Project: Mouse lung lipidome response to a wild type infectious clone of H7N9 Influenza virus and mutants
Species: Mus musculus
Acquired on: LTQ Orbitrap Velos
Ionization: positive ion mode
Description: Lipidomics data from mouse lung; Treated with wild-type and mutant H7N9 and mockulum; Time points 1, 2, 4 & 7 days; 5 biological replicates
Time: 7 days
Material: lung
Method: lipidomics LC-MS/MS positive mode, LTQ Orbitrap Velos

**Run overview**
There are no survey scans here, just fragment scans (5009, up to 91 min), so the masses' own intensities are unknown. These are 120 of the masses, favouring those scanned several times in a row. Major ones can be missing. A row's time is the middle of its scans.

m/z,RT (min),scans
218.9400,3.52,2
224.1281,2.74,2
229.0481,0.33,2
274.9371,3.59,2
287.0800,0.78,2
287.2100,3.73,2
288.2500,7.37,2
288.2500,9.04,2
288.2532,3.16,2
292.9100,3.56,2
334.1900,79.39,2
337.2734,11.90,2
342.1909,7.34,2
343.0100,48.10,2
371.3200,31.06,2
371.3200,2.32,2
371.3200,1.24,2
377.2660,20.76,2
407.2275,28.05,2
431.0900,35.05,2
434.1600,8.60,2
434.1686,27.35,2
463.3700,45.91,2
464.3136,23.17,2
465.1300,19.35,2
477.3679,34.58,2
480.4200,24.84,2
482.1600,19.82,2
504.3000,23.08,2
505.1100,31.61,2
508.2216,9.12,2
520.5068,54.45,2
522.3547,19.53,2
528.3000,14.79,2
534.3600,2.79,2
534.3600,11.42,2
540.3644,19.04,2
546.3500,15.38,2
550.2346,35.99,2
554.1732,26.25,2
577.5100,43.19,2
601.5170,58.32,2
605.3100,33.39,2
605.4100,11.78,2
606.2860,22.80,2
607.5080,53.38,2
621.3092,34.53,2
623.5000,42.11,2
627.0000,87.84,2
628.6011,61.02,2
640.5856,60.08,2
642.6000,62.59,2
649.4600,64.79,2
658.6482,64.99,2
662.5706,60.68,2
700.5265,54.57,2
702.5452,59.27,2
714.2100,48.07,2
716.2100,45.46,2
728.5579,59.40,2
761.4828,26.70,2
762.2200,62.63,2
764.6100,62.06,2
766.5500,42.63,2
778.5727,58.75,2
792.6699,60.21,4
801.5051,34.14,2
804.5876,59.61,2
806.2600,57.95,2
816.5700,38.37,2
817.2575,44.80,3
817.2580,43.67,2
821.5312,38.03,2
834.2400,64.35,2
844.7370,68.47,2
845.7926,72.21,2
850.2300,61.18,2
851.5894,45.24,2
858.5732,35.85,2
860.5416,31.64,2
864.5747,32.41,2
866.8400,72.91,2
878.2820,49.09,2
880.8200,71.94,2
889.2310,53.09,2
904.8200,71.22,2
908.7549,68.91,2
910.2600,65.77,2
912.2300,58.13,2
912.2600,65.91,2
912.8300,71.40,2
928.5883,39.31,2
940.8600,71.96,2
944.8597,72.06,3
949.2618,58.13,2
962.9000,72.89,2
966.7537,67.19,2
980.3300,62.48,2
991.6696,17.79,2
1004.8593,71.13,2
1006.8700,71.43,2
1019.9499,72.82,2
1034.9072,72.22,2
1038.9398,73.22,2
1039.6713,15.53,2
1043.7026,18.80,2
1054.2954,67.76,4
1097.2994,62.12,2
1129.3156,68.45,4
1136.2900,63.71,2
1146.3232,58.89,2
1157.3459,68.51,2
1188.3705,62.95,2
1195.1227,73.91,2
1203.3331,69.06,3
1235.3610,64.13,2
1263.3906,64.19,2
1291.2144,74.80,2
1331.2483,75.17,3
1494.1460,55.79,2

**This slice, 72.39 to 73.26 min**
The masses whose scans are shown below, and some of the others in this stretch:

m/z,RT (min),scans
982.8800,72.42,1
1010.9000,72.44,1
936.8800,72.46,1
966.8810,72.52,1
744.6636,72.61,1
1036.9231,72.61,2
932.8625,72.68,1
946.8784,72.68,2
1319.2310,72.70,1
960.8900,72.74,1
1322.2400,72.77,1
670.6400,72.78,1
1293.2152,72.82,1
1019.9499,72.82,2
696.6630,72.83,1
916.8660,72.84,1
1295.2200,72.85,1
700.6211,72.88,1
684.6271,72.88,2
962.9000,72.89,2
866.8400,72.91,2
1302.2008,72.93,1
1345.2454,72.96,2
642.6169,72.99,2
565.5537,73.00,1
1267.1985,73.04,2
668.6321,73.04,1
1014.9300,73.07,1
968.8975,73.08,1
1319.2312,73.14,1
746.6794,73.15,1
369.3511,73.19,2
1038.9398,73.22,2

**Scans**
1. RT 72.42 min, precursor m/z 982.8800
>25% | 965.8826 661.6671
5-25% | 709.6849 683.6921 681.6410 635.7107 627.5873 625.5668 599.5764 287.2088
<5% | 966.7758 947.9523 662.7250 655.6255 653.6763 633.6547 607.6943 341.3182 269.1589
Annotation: Ion C63H116NO6+, likely [M+NH4]+ of C63H112O6; structure open. Class: Glycerolipids.
Annotated peaks: 709.6849: C49H89O2+ | 683.6921: C44H91O4+ | 681.6410: C43H85O5+ | 661.6671: C48H85+ | 633.6547: C43H85O2+ | 599.5764: C41H75O2+

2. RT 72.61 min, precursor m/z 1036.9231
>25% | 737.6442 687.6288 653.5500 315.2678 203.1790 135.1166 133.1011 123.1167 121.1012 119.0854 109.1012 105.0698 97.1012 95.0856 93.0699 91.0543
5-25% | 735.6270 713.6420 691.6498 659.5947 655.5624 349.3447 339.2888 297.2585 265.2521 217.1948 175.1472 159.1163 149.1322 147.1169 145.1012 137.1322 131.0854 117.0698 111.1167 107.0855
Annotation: Ion C67H122NO6+, likely [M+NH4]+ of C67H118O6; structure open.
Annotated peaks: 737.6442: C49H85O4+ | 735.6270: C49H83O4+ | 713.6420: C47H85O4+ | 687.6288: C45H83O4+ | 659.5947: C43H79O4+ | 653.5500: C43H73O4+ | 339.2888: C21H39O3+ | 315.2678: C22H35O+ | 297.2585: C22H33+ | 265.2521: C18H33O+ | 217.1948: C16H25+ | 203.1790: C15H23+ | 175.1472: C13H19+ | 159.1163: C12H15+ | 149.1322: C11H17+ | 147.1169: C11H15+ | 145.1012: C11H13+ | 137.1322: C10H17+ | 135.1166: C10H15+ | 133.1011: C10H13+ | 131.0854: C10H11+ | 123.1167: C9H15+ | 121.1012: C9H13+ | 119.0854: C9H11+ | 117.0698: C9H9+ | 111.1167: C8H15+ | 109.1012: C8H13+ | 107.0855: C8H11+ | 105.0698: C8H9+ | 97.1012: C7H13+ | 95.0856: C7H11+ | 93.0699: C7H9+ | 91.0543: C7H7+

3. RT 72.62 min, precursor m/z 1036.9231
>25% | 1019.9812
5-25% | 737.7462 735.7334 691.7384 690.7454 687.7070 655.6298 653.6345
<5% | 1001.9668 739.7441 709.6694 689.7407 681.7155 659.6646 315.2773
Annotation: The ion is C67H122NO6+. A better scan would help confirm this. Much of the strong signal is not assigned to this ion.

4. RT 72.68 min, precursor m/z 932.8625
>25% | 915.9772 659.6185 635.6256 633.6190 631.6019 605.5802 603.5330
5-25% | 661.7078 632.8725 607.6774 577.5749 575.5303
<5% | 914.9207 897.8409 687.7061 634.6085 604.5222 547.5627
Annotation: Ion formula probably C59H114NO6+.
Annotated peaks: 659.6185: C40H83O6+ | 633.6190: C42H81O3+ | 631.6019: C42H79O3+ | 607.6774: C42H87O+ | 603.5330: C39H71O4+

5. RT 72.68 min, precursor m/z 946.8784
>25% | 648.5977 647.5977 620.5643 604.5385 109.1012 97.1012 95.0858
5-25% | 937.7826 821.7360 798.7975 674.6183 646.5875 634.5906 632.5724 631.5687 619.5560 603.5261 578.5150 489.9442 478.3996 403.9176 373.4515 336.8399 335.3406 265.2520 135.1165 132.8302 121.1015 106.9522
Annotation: The ion is C60H116NO6+. Class: Glycerolipids.
Annotated peaks: 674.6183: C44H82O4+• | 647.5977: C42H79O4+ | 646.5875: C42H78O4+• | 632.5724: C41H76O4+• | 631.5687: C41H75O4+ | 619.5560: C39H73NO4+• | 578.5150: C36H68NO4+ | 265.2520: C18H33O+ | 135.1165: C10H15+ | 121.1015: C9H13+ | 109.1012: C8H13+ | 97.1012: C7H13+ | 95.0858: C7H11+

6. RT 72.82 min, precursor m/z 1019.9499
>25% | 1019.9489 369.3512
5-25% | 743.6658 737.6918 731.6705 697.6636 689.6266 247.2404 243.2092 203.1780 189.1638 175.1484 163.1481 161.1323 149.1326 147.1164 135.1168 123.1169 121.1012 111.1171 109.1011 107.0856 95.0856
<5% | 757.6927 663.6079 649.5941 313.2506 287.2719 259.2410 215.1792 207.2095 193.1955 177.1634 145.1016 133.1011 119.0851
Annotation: Fragments with one fitting formula: 163.1481 C12H19+, 161.1323 C12H17+, 149.1326 C11H17+, 147.1164 C11H15+, 145.1016 C11H13+, 135.1168 C10H15+, 133.1011 C10H13+, 123.1169 C9H15+, 121.1012 C9H13+, 119.0851 C9H11+, 111.1171 C8H15+, 109.1011 C8H13+, 107.0856 C8H11+, 95.0856 C7H11+.

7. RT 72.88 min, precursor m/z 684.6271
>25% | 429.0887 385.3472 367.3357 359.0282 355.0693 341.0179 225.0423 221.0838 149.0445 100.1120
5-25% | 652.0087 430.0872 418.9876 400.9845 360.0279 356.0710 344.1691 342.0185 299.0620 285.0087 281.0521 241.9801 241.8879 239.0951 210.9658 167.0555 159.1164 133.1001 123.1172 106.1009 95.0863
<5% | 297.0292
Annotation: Fragments with one fitting formula: 159.1164 C12H15+, 123.1172 C9H15+, 100.1120 C6H14N+.

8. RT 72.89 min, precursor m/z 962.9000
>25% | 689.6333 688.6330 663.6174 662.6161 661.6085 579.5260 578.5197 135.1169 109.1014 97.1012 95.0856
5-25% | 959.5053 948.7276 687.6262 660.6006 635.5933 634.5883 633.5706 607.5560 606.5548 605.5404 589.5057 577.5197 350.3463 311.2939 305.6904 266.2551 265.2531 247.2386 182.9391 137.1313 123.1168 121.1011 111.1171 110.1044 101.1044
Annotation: Ion formula probably C61H118NO6+. What was isolated is the M+2 isotope of that ion.

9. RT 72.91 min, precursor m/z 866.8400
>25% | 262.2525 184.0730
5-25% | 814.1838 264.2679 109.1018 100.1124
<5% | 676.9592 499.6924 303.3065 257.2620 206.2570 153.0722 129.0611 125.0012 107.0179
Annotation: Fragments with one fitting formula: 109.1018 C8H13+, 100.1124 C6H14N+.

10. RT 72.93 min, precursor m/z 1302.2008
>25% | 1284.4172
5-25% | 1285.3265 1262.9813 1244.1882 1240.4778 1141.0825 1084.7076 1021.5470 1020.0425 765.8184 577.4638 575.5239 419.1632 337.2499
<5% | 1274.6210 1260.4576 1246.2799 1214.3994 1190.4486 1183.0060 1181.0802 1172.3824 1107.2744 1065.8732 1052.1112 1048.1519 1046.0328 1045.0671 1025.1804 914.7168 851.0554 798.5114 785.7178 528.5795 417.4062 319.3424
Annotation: Ion formula probably C90H157O4+. This ion alone may not settle the call.

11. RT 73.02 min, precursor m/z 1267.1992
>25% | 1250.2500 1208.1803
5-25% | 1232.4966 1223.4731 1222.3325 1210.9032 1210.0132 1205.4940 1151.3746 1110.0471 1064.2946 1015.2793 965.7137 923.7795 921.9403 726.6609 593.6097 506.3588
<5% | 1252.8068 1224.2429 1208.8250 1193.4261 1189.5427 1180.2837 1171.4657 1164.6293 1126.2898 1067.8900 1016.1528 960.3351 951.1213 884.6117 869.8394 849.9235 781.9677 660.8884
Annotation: Ion formula probably C86H156NO4+. This ion alone may not settle the call. Much of the strong signal is not assigned to this ion.

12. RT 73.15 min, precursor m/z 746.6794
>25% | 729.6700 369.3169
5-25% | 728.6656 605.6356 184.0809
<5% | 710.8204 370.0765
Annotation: Probably CE 24:4, C51H84O2, as [M+NH4]+.
Annotated peaks: 369.3169: C26H41O+

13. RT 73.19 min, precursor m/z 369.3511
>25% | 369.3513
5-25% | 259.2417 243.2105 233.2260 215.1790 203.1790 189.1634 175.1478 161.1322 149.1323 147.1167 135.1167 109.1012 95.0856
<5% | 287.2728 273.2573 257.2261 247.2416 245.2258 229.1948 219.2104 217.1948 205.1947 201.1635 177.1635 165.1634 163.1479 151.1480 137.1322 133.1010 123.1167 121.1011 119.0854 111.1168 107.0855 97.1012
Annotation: The ion is C27H45+. Class: Steroids and steroid derivatives.
Annotated peaks: 369.3513: precursor | 287.2728: C21H35+ | 273.2573: C20H33+ | 259.2417: C19H31+ | 257.2261: C19H29+ | 247.2416: C18H31+ | 245.2258: C18H29+ | 243.2105: C18H27+ | 233.2260: C17H29+ | 229.1948: C17H25+ | 219.2104: C16H27+ | 217.1948: C16H25+ | 215.1790: C16H23+ | 205.1947: C15H25+ | 203.1790: C15H23+ | 201.1635: C15H21+ | 189.1634: C14H21+ | 177.1635: C13H21+ | 175.1478: C13H19+ | 165.1634: C12H21+ | 163.1479: C12H19+ | 161.1322: C12H17+ | 151.1480: C11H19+ | 149.1323: C11H17+ | 147.1167: C11H15+ | 137.1322: C10H17+ | 135.1167: C10H15+ | 133.1010: C10H13+ | 123.1167: C9H15+ | 121.1011: C9H13+ | 119.0854: C9H11+ | 111.1168: C8H15+ | 109.1012: C8H13+ | 107.0855: C8H11+ | 97.1012: C7H13+ | 95.0856: C7H11+

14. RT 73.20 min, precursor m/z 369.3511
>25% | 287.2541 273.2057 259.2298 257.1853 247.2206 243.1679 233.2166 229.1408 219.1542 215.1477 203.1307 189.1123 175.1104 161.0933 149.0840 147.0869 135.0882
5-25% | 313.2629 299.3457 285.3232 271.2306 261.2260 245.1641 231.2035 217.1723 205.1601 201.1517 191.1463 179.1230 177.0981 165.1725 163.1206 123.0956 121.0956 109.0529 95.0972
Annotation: The ion is C27H45+. A better scan would help confirm this. Much of the strong signal is not assigned to this ion.

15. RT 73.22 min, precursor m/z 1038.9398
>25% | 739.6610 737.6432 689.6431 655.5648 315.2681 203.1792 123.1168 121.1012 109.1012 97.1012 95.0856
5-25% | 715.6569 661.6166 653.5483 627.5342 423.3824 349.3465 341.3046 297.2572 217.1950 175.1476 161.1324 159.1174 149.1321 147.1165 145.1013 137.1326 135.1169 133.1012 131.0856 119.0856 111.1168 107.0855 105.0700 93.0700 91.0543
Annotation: Ion C67H124NO6+, likely [M+NH4]+ of C67H120O6; structure open. Class: Glycerolipids.
Annotated peaks: 739.6610: C49H87O4+ | 737.6432: C49H85O4+ | 715.6569: C47H87O4+ | 689.6431: C45H85O4+ | 661.6166: C46H79NO+• | 655.5648: C43H75O4+ | 653.5483: C43H73O4+ | 627.5342: C41H71O4+ | 423.3824: C27H51O3+ | 349.3465: C24H45O+ | 341.3046: C21H41O3+ | 315.2681: C22H35O+ | 297.2572: C22H33+ | 217.1950: C16H25+ | 203.1792: C15H23+ | 175.1476: C13H19+ | 161.1324: C12H17+ | 159.1174: C12H15+ | 149.1321: C11H17+ | 147.1165: C11H15+ | 145.1013: C11H13+ | 137.1326: C10H17+ | 135.1169: C10H15+ | 133.1012: C10H13+ | 131.0856: C10H11+ | 123.1168: C9H15+ | 121.1012: C9H13+ | 119.0856: C9H11+ | 111.1168: C8H15+ | 109.1012: C8H13+ | 107.0855: C8H11+ | 105.0700: C8H9+ | 97.1012: C7H13+ | 95.0856: C7H11+ | 93.0700: C7H9+ | 91.0543: C7H7+

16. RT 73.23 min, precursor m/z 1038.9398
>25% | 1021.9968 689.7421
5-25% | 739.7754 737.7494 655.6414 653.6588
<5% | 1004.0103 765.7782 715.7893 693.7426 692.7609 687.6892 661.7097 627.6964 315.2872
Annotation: The ion is C67H124NO6+. A better scan would help confirm this. Much of the strong signal is not assigned to this ion.

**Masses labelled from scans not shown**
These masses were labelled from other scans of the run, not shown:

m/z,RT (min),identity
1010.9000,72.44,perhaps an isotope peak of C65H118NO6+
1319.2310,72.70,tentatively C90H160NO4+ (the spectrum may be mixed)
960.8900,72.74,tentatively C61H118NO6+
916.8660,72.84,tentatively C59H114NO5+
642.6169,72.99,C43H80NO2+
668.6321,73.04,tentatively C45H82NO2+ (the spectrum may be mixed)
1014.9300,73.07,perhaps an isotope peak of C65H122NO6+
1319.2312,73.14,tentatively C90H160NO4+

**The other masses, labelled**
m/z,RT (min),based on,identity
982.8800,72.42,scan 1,probably C63H112O6 [M+NH4]+
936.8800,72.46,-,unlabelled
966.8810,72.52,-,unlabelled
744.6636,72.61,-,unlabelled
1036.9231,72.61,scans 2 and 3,probably C67H118O6 [M+NH4]+
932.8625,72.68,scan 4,tentatively C59H114NO6+
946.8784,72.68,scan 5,C60H116NO6+
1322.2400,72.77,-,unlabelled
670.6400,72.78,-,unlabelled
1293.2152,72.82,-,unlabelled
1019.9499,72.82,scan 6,unlabelled
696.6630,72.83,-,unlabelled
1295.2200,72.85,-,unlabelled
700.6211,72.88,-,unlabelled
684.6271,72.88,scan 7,unlabelled
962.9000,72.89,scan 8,perhaps an isotope peak of C61H118NO6+
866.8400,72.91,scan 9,unlabelled
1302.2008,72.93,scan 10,tentatively C90H157O4+
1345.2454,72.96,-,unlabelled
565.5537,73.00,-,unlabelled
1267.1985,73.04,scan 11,tentatively C86H156NO4+ (the spectrum may be mixed)
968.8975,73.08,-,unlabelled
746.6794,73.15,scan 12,"likely CE 24:4, C51H84O2 [M+NH4]+"
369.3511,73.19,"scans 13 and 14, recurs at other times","C27H45+ (perhaps background, or a peak's tail)"
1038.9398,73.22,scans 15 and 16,probably C67H120O6 [M+NH4]+